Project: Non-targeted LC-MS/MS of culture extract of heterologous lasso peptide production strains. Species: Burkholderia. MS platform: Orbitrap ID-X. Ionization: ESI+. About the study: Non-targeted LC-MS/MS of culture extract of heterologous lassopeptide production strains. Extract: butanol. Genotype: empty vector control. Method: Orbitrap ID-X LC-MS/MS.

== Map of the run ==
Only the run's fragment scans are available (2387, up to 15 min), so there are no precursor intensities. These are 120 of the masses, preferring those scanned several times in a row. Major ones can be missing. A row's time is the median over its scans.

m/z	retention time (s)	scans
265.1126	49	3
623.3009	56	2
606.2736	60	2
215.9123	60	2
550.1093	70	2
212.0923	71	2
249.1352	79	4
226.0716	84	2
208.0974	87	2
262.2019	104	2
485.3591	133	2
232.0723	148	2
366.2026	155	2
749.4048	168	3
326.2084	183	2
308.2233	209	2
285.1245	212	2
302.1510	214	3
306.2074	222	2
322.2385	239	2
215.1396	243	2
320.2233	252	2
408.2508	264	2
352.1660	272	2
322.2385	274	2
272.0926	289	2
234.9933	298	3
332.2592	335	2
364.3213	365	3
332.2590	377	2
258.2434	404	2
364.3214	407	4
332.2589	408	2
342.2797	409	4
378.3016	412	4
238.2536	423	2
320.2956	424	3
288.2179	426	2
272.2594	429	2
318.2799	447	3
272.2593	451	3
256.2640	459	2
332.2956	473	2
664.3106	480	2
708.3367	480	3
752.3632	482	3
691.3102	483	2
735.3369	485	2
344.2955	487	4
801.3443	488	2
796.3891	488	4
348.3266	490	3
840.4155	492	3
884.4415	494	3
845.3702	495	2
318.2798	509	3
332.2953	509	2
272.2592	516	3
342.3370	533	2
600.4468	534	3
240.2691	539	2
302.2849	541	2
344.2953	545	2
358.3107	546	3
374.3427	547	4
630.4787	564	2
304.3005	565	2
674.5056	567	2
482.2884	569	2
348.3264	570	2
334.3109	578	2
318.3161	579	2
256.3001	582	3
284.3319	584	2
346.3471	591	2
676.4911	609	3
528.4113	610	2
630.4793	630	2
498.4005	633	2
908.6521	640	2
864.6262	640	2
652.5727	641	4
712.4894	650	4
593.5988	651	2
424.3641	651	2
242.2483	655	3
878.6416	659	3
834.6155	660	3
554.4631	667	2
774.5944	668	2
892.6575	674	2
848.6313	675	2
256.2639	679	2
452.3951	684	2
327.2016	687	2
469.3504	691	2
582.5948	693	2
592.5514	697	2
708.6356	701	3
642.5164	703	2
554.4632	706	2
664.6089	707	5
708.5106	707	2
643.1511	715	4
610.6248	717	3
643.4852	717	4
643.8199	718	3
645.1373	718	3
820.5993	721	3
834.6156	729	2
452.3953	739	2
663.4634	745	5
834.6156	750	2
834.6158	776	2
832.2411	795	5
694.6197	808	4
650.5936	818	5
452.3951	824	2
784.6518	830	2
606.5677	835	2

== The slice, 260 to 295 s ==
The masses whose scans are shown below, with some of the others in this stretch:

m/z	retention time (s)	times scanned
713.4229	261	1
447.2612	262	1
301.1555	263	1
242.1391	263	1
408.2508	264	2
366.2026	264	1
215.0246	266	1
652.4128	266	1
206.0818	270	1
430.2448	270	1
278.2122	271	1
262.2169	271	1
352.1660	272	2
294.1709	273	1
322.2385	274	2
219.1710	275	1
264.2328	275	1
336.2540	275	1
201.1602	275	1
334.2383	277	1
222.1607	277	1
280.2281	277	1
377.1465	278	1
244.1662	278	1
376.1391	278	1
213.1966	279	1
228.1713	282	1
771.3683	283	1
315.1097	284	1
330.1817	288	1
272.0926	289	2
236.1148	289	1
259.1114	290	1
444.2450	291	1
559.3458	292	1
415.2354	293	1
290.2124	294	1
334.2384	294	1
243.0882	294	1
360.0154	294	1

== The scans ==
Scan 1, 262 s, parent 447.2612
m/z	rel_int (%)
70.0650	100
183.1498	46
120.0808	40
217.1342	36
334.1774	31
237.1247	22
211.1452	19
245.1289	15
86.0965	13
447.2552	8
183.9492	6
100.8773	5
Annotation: Likely formula C23H34N4O5 ([M+H]+, ion C23H35N4O5+). Class: Polypeptides.
Candidates for C23H34N4O5 [M+H]+, with the chance of each:
- 0.15 CC(C)CC(NC(=O)C1CCCN1C(=O)C(N)Cc1ccccc1)C(=O)NC(C)C(=O)O (in silico)
- 0.05 CCC(C)C(NC(=O)C1CCCN1C(=O)C(N)Cc1ccccc1)C(=O)NC(C)C(=O)O (in silico)
- 0.80 other
Assigned peaks:
- 447.2552 = C23H35N4O5+ (precursor)
- 334.1774 = C19H26O5+•
- 245.1289 = C14H17N2O2+
- 217.1342 = C13H17N2O+
- 183.1498 = C10H19N2O+
- 120.0808 = C8H10N+
- 86.0965 = C5H12N+
- 70.0650 = C4H8N+

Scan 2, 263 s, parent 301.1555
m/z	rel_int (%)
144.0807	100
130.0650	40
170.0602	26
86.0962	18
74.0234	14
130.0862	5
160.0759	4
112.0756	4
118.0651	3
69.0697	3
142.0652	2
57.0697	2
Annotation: Composition C17H21N2O3+; not identified further.
Assigned peaks:
- 170.0602 = C11H8NO+
- 144.0807 = C10H10N+
- 130.0862 = C6H12NO2+
- 130.0650 = C9H8N+
- 86.0962 = C5H12N+
- 74.0234 = C2H4NO2+

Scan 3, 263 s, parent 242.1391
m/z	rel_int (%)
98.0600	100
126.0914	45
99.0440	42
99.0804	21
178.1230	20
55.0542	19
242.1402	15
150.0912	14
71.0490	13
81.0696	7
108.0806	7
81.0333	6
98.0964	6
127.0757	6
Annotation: Likely formula C12H19NO4 ([M+H]+, ion C12H20NO4+).
Assigned peaks:
- 242.1402 = C12H20NO4+ (precursor)
- 178.1230 = C11H16NO+ (CH2O2 + H2O lost)
- 150.0912 = C9H12NO+ (C3H8O3 lost)
- 127.0757 = C7H11O2+
- 126.0914 = C7H12NO+
- 108.0806 = C7H10N+
- 99.0804 = C6H11O+
- 99.0440 = C5H7O2+
- 98.0964 = C6H12N+
- 98.0600 = C5H8NO+
- 81.0696 = C6H9+
- 81.0333 = C5H5O+
- 71.0490 = C4H7O+
- 55.0542 = C4H7+

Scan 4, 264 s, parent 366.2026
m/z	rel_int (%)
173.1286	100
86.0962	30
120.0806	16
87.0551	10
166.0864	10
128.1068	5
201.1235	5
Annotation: Tentatively Ser-Leu-Phe, CC(C)CC(NC(=O)C(N)CO)C(=O)NC(Cc1ccccc1)C(=O)O or a related isomer (C18H27N3O5, [M+H]+).
Candidates for C18H27N3O5 [M+H]+, with the chance of each:
- 0.26 Ser-Leu-Phe, CC(C)CC(NC(=O)C(N)CO)C(=O)NC(Cc1ccccc1)C(=O)O
- 0.07 Ser-Ile-Phe, CCC(C)C(NC(=O)C(N)CO)C(=O)NC(Cc1ccccc1)C(=O)O
- 0.67 other
Assigned peaks:
- 201.1235 = C9H17N2O3+
- 173.1286 = C8H17N2O2+
- 166.0864 = C9H12NO2+
- 128.1068 = C7H14NO+
- 120.0806 = C8H10N+
- 87.0551 = C3H7N2O+
- 86.0962 = C5H12N+

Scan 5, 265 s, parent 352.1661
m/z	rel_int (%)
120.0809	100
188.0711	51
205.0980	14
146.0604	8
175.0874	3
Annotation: C20H21N3O3, seen as [M+H]+. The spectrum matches H-phe-trp-oh, O=C(O)C(Cc1c[nH]c2ccccc12)NC(=O)C(N)Cc1ccccc1 (MSI level 2).
Assigned peaks:
- 205.0980 = C11H13N2O2+ (*NC(Cc1c[nH]c2ccccc12)C(=O)O)
- 188.0711 = C11H10NO2+ (*C(Cc1c[nH]c2ccccc12)C(=O)O)
- 175.0874 = C10H11N2O+
- 146.0604 = C9H8NO+
- 120.0809 = C8H10N+ phenylalanine immonium

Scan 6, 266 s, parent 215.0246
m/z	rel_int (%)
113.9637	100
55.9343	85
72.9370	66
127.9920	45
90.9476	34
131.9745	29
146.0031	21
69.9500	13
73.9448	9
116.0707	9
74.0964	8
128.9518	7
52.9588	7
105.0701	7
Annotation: Reads as inorganic or metal-containing ion.

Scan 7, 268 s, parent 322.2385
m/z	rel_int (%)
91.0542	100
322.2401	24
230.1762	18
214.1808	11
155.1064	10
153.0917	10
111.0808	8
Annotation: Composition C19H32NO3+; not identified further.
Assigned peaks:
- 322.2401 = C19H32NO3+ (precursor)
- 214.1808 = C12H24NO2+
- 155.1064 = C9H15O2+
- 153.0917 = C9H13O2+
- 111.0808 = C7H11O+
- 91.0542 = C7H7+

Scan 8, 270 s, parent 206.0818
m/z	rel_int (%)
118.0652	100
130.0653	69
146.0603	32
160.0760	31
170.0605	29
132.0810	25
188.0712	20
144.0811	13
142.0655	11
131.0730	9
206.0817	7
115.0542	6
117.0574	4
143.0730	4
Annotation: [M+H]+, C11H11NO3, O=C(O)C(O)Cc1c[nH]c2ccccc12, Indolelactic acid [level 2].
Assigned peaks:
- 206.0817 = C11H12NO3+ (precursor)
- 188.0712 = C11H10NO2+ (H2O lost)
- 170.0605 = C11H8NO+ (2 H2O lost)
- 160.0760 = C10H10NO+ (CH2O2 lost)
- 146.0603 = C9H8NO+ (C2H4O2 lost)
- 144.0811 = C10H10N+ (CH2O3 lost)
- 142.0655 = C10H8N+ (CH2O2 + H2O lost)
- 132.0810 = C9H10N+ (*Cc1c[nH]c2ccccc12)
- 130.0653 = C9H8N+ indolylmethyl (quinolinium)
- 118.0652 = C8H8N+ (*c1c[nH]c2ccccc12)
- 115.0542 = C9H7+ (C2H5NO3 lost)

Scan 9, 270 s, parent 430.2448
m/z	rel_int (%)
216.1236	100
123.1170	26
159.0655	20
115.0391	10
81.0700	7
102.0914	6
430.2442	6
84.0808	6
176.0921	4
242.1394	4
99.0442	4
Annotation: [M+H]+ of C21H35NO8, probably COC(=O)CCC(=O)OCCN1C(C)(C)CC(OC(=O)CCC(=O)OC)CC1(C)C. Class: Carboxylic acids and derivatives.
Candidates for C21H35NO8 [M+H]+, with the chance of each:
- 0.78 COC(=O)CCC(=O)OCCN1C(C)(C)CC(OC(=O)CCC(=O)OC)CC1(C)C
- 0.22 other
Assigned peaks:
- 430.2442 = C21H36NO8+ (precursor)
- 216.1236 = C10H18NO4+
- 176.0921 = C7H14NO4+
- 159.0655 = C7H11O4+ (*CCOC(=O)CCC(=O)OC)
- 123.1170 = C9H15+
- 115.0391 = C5H7O3+ (*C(=O)CCC(=O)OC)
- 102.0914 = C5H12NO+
- 84.0808 = C5H10N+ tetrahydropyridinium (piperidine type)
- 81.0700 = C6H9+

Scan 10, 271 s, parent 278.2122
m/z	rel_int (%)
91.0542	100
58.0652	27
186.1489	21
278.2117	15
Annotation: Likely formula C17H28NO2 ([M]+, ion C17H28NO2+).
Candidates for C17H28NO2 [M]+, with the chance of each:
- 0.24 C[N+](C)(CCCCCCCC(=O)O)Cc1ccccc1 (in silico)
- 0.76 other
Assigned peaks:
- 278.2117 = C17H28NO2+ (precursor)
- 186.1489 = C10H20NO2+ (C7H8 lost)
- 91.0542 = C7H7+
- 58.0652 = C3H8N+

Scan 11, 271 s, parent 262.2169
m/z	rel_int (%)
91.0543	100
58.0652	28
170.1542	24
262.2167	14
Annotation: Composition C17H28NO+; not identified further.
Candidates for C17H28NO [M]+, with the chance of each:
- 0.10 CC(=O)CCCCCC[N+](C)(C)Cc1ccccc1 (in silico)
- 0.06 CCCCCCC(=O)C[N+](C)(C)Cc1ccccc1 (in silico)
- 0.84 other
Assigned peaks:
- 262.2167 = C17H28NO+ (precursor)
- 170.1542 = C10H20NO+ (C7H8 lost)
- 91.0543 = C7H7+
- 58.0652 = C3H8N+

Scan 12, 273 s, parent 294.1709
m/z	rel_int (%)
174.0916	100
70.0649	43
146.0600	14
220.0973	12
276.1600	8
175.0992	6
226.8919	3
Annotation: Tentative composition C16H24NO4+.
Assigned peaks:
- 276.1600 = C16H22NO3+ (H2O lost)
- 220.0973 = C12H14NO3+ (C4H10O lost)
- 174.0916 = C11H12NO+
- 146.0600 = C9H8NO+
- 70.0649 = C4H8N+

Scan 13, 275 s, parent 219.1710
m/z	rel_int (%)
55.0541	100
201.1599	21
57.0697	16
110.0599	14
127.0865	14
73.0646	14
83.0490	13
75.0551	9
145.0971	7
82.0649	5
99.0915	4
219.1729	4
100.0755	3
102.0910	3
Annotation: Likely formula C10H22N2O3 ([M+H]+, ion C10H23N2O3+).
Assigned peaks:
- 201.1599 = C10H21N2O2+ (H2O lost)
- 145.0971 = C6H13N2O2+ (C4H10O lost)
- 110.0599 = C6H8NO+
- 99.0915 = C5H11N2+
- 83.0490 = C5H7O+
- 82.0649 = C5H8N+
- 75.0551 = C2H7N2O+
- 73.0646 = C4H9O+
- 57.0697 = C4H9+
- 55.0541 = C4H7+

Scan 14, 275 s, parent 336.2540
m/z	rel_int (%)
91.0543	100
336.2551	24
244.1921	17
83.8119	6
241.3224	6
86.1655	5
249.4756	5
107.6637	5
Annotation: Composition C20H34NO3+; not identified further.
Assigned peaks:
- 336.2551 = C20H34NO3+ (precursor)
- 91.0543 = C7H7+

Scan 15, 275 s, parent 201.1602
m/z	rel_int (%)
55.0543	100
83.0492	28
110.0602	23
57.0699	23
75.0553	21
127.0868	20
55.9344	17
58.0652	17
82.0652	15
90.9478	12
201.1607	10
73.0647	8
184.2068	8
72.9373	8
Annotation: Elutes with scan 13, and the two masses fit one molecule, C10H22N2O3, as [M+H]+ there and [M+H-H2O]+ here. The ion is then C10H21N2O2+.
Assigned peaks:
- 201.1607 = C10H21N2O2+ (precursor)
- 127.0868 = C6H11N2O+ (C4H10O lost)
- 110.0602 = C6H8NO+
- 83.0492 = C5H7O+
- 82.0652 = C5H8N+
- 75.0553 = C2H7N2O+
- 73.0647 = C4H9O+
- 58.0652 = C3H8N+
- 57.0699 = C4H9+
- 55.0543 = C4H7+

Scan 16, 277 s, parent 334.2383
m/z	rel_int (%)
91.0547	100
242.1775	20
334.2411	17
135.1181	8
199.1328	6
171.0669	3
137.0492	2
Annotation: Composition C20H32NO3+; not identified further.
Candidates for C20H32NO3 [M]+, with the chance of each:
- 0.11 C[N+](C)(CCCCC(=O)CCCCCC(=O)O)Cc1ccccc1 (in silico)
- 0.89 other
Assigned peaks:
- 334.2411 = C20H32NO3+ (precursor)
- 199.1328 = C11H19O3+
- 91.0547 = C7H7+

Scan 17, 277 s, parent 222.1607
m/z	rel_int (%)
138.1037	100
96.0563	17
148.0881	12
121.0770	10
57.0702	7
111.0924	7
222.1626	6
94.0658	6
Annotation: Likely formula C12H19N3O ([M+H]+, ion C12H20N3O+).
Assigned peaks:
- 222.1626 = C12H20N3O+ (precursor)
- 148.0881 = C10H12O+•
- 121.0770 = C7H9N2+
- 111.0924 = C6H11N2+
- 96.0563 = C4H6N3+
- 94.0658 = C6H8N+
- 57.0702 = C4H9+

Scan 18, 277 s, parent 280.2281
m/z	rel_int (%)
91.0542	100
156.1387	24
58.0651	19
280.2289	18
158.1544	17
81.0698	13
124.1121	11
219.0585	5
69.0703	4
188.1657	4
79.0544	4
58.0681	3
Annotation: Tentative composition C17H30NO2+.
Assigned peaks:
- 280.2289 = C17H30NO2+ (precursor)
- 158.1544 = C9H20NO+
- 156.1387 = C9H18NO+
- 124.1121 = C8H14N+
- 91.0542 = C7H7+
- 81.0698 = C6H9+
- 69.0703 = C5H9+
- 58.0651 = C3H8N+

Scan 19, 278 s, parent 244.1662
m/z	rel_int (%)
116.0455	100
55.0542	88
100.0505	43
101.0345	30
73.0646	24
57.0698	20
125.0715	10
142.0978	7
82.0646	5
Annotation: Tentative composition C11H22N3O3+.
Assigned peaks:
- 142.0978 = C6H12N3O+
- 125.0715 = C6H9N2O+
- 116.0455 = C3H6N3O2+
- 101.0345 = C3H5N2O2+
- 100.0505 = C3H6N3O+
- 82.0646 = C5H8N+
- 73.0646 = C4H9O+
- 57.0698 = C4H9+
- 55.0542 = C4H7+

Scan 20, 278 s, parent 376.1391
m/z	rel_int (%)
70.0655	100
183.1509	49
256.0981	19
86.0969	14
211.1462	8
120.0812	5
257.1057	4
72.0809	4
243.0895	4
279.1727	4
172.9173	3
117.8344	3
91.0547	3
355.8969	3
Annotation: Small ions: 120.0812 C8H10N+, 86.0969 C5H12N+, 70.0655 C4H8N+. Often a marker: 70.0655 (proline immonium); isomers are possible.

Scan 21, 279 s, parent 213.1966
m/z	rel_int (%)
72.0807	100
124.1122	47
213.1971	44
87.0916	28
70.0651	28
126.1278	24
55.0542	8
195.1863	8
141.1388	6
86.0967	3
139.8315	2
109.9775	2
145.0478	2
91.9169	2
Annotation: Likely formula C12H24N2O ([M+H]+, ion C12H25N2O+).
Assigned peaks:
- 213.1971 = C12H25N2O+ (precursor)
- 195.1863 = C12H23N2+ (H2O lost)
- 141.1388 = C8H17N2+ (C4H8O lost)
- 126.1278 = C8H16N+ (C4H9NO lost)
- 124.1122 = C8H14N+ (C4H11NO lost)
- 87.0916 = C4H11N2+
- 72.0807 = C4H10N+
- 70.0651 = C4H8N+
- 55.0542 = C4H7+

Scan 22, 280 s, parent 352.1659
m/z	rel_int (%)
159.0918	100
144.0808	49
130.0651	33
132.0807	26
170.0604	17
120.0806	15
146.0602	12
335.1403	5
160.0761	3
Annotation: C20H21N3O3, seen as [M+H]+. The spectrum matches Trp-Phe, NC(Cc1c[nH]c2ccccc12)C(=O)NC(Cc1ccccc1)C(=O)O (MSI level 2).
Assigned peaks:
- 170.0604 = C11H8NO+
- 160.0761 = C10H10NO+
- 159.0918 = C10H11N2+ tryptophan immonium
- 146.0602 = C9H8NO+
- 144.0808 = C10H10N+
- 132.0807 = C9H10N+ (*Cc1c[nH]c2ccccc12)
- 130.0651 = C9H8N+ indolylmethyl (quinolinium)
- 120.0806 = C8H10N+ phenylalanine immonium

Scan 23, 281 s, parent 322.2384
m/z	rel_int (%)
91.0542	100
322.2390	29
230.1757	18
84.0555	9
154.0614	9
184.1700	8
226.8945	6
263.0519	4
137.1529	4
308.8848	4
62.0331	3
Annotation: Composition C19H32NO3+; not identified further.
Assigned peaks:
- 322.2390 = C19H32NO3+ (precursor)
- 230.1757 = C12H24NO3+ (C7H8 lost)
- 184.1700 = C11H22NO+
- 91.0542 = C7H7+

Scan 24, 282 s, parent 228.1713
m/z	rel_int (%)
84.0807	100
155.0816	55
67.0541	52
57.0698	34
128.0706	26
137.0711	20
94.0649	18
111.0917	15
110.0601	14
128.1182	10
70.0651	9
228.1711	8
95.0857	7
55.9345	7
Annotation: Tentative composition C11H22N3O2+.
Assigned peaks:
- 228.1711 = C11H22N3O2+ (precursor)
- 155.0816 = C7H11N2O2+ (C4H11N lost)
- 128.1182 = C6H14N3+
- 128.0706 = C6H10NO2+
- 111.0917 = C6H11N2+
- 110.0601 = C6H8NO+
- 95.0857 = C7H11+
- 94.0649 = C6H8N+
- 84.0807 = C5H10N+
- 70.0651 = C4H8N+
- 67.0541 = C5H7+
- 57.0698 = C4H9+

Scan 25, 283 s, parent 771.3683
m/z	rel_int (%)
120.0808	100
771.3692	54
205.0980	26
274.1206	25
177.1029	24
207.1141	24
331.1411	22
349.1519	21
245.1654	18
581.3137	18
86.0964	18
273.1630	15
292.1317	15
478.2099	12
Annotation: Small ions: 120.0808 C8H10N+, 86.0964 C5H12N+. Often a marker: 120.0808 (phenylalanine immonium), 86.0964 (leucine or isoleucine immonium); isomers are possible.

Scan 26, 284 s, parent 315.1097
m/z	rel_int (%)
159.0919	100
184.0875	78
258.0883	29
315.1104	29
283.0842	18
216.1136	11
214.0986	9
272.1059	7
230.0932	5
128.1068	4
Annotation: Likely formula C15H14N4O4 ([M+H]+, ion C15H15N4O4+).
Assigned peaks:
- 315.1104 = C15H15N4O4+ (precursor)
- 230.0932 = C12H12N3O2+ (C3H3NO2 lost)
- 216.1136 = C12H14N3O+ (C3HNO3 lost)
- 184.0875 = C11H10N3+
- 159.0919 = C10H11N2+

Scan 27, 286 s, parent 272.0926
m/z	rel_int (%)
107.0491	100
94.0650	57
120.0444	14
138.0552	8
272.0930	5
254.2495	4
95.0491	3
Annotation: Likely formula C15H13NO4 ([M+H]+, ion C15H14NO4+).
Assigned peaks:
- 272.0930 = C15H14NO4+ (precursor)
- 138.0552 = C7H8NO2+
- 120.0444 = C7H6NO+
- 107.0491 = C7H7O+
- 94.0650 = C6H8N+

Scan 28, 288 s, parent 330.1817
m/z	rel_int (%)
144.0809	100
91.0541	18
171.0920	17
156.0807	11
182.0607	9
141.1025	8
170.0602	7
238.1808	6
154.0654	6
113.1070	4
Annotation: Likely formula C18H23N3O3 ([M+H]+, ion C18H24N3O3+).
Candidates for C18H23N3O3 [M+H]+, with the chance of each:
- 0.10 CC(C)CC(NC(=O)C1Cc2c([nH]c3ccccc23)CN1)C(=O)O (in silico)
- 0.03 CCC(C)C(NC(=O)C1Cc2c([nH]c3ccccc23)CN1)C(=O)O (in silico)
- 0.87 other
Assigned peaks:
- 182.0607 = C12H8NO+
- 171.0920 = C11H11N2+
- 170.0602 = C11H8NO+
- 156.0807 = C11H10N+
- 154.0654 = C11H8N+
- 144.0809 = C10H10N+
- 141.1025 = C7H13N2O+
- 113.1070 = C6H13N2+
- 91.0541 = C7H7+

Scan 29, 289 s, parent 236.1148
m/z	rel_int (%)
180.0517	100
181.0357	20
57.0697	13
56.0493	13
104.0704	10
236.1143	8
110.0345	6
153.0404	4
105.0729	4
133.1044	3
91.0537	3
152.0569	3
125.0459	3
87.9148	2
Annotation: Composition C10H14N5O2+; not identified further.
Assigned peaks:
- 236.1143 = C10H14N5O2+ (precursor)
- 180.0517 = C6H6N5O2+ (C4H8 lost)
- 110.0345 = C4H4N3O+
- 104.0704 = C4H10NO2+
- 57.0697 = C4H9+
- 56.0493 = C3H6N+

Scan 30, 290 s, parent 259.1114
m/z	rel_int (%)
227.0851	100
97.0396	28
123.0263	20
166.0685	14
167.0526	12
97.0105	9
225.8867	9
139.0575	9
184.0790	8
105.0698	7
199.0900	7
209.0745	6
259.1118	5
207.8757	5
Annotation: Level 2: C11H18N2O3S | [M+H]+ | COC(=O)CCCCC1SCC2NC(=O)NC21.
Assigned peaks:
- 259.1118 = C11H19N2O3S+ (precursor)
- 227.0851 = C10H15N2O2S+ (CH4O lost)
- 209.0745 = C10H13N2OS+
- 199.0900 = C9H15N2OS+ (*CCCCC1SCC2NC(=O)NC21)
- 184.0790 = C9H14NOS+ (C2H5NO2 lost)
- 167.0526 = C9H11OS+ (C2H8N2O2 lost)
- 166.0685 = C9H12NS+ (C2H7NO3 lost)
- 139.0575 = C8H11S+
- 123.0263 = C7H7S+
- 105.0698 = C8H9+
- 97.0396 = C4H5N2O+
- 97.0105 = C5H5S+

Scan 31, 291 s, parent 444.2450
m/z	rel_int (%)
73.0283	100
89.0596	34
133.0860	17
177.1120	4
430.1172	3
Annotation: Likely formula C18H34O11 ([M+NH4]+, ion C18H38NO11+).
Candidates for C18H34O11 [M+NH4]+, with the chance of each:
- 0.15 O=C(O)CCOCCOCCOCCOCCOCCOCCOCCC(=O)O
- 0.14 O=COCCOCCOCCOCCOCCOCCOCCOCCOC=O (in silico)
- 0.71 other
Assigned peaks:
- 177.1120 = C8H17O4+
- 133.0860 = C6H13O3+
- 89.0596 = C4H9O2+
- 73.0283 = C3H5O2+

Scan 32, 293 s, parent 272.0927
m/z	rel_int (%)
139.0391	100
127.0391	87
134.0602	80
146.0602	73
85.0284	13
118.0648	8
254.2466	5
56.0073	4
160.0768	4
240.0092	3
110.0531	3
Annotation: Likely formula C15H13NO4 ([M+H]+, ion C15H14NO4+).
Candidates for C15H13NO4 [M+H]+, with the chance of each:
- 0.19 Cc1oc(CN2Cc3ccccc3C2=O)cc1C(=O)O
- 0.04 Cc1oc(C(=O)O)cc1CN1Cc2ccccc2C1=O
- 0.03 Cc1oc(CN2C(=O)Cc3ccccc32)cc1C(=O)O
- 0.74 other
Assigned peaks:
- 146.0602 = C9H8NO+
- 139.0391 = C7H7O3+
- 134.0602 = C8H8NO+
- 127.0391 = C6H7O3+
- 118.0648 = C8H8N+
- 85.0284 = C4H5O2+

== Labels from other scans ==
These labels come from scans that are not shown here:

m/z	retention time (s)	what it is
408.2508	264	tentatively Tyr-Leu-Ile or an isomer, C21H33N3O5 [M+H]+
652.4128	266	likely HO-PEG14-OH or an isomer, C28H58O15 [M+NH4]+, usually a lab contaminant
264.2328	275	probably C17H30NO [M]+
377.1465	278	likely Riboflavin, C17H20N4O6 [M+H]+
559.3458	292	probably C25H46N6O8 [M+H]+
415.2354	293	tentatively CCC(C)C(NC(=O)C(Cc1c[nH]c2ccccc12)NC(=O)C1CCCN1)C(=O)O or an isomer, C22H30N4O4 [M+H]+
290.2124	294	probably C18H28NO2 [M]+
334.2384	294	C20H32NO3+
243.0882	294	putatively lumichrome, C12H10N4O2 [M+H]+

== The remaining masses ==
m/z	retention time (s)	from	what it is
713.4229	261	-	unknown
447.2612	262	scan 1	probably C23H34N4O5 [M+H]+
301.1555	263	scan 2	C17H21N2O3+
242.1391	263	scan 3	probably C12H19NO4 [M+H]+
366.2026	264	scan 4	tentatively Ser-Leu-Phe or an isomer, C18H27N3O5 [M+H]+
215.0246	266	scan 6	probably an inorganic or metal-containing ion
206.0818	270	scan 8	putatively Indolelactic acid, C11H11NO3 [M+H]+
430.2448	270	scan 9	likely COC(=O)CCC(=O)OCCN1C(C)(C)CC(OC(=O)CCC(=O)OC)CC1(C)C, C21H35NO8 [M+H]+, usually a lab contaminant
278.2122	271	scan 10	probably C17H28NO2 [M]+
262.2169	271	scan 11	C17H28NO+
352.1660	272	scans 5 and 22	putatively H-phe-trp-oh, C20H21N3O3 [M+H]+
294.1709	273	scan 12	tentatively C16H24NO4+
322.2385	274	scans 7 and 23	C19H32NO3+
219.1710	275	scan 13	probably C10H22N2O3 [M+H]+
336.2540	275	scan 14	C20H34NO3+
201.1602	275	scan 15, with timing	probably [M+H-H2O]+ of the molecule that gives 219.1710 (C10H22N2O3)
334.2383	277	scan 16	C20H32NO3+
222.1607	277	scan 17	probably C12H19N3O [M+H]+
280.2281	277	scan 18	tentatively C17H30NO2+
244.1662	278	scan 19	tentatively C11H22N3O3+
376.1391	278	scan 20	unknown
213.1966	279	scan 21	probably C12H24N2O [M+H]+
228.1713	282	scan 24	tentatively C11H22N3O2+
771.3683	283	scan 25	unknown
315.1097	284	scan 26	probably C15H14N4O4 [M+H]+
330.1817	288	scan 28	probably C18H23N3O3 [M+H]+
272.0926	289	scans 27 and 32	probably C15H13NO4 [M+H]+
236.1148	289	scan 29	C10H14N5O2+
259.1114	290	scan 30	putatively COC(=O)CCCCC1SCC2NC(=O)NC21, C11H18N2O3S [M+H]+
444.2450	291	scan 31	probably C18H34O11 [M+NH4]+
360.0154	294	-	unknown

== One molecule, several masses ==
- At 275 s, 2 masses probably come from one molecule, C10H22N2O3: 219.1710 [M+H]+ and 201.1602 [M+H-H2O]+.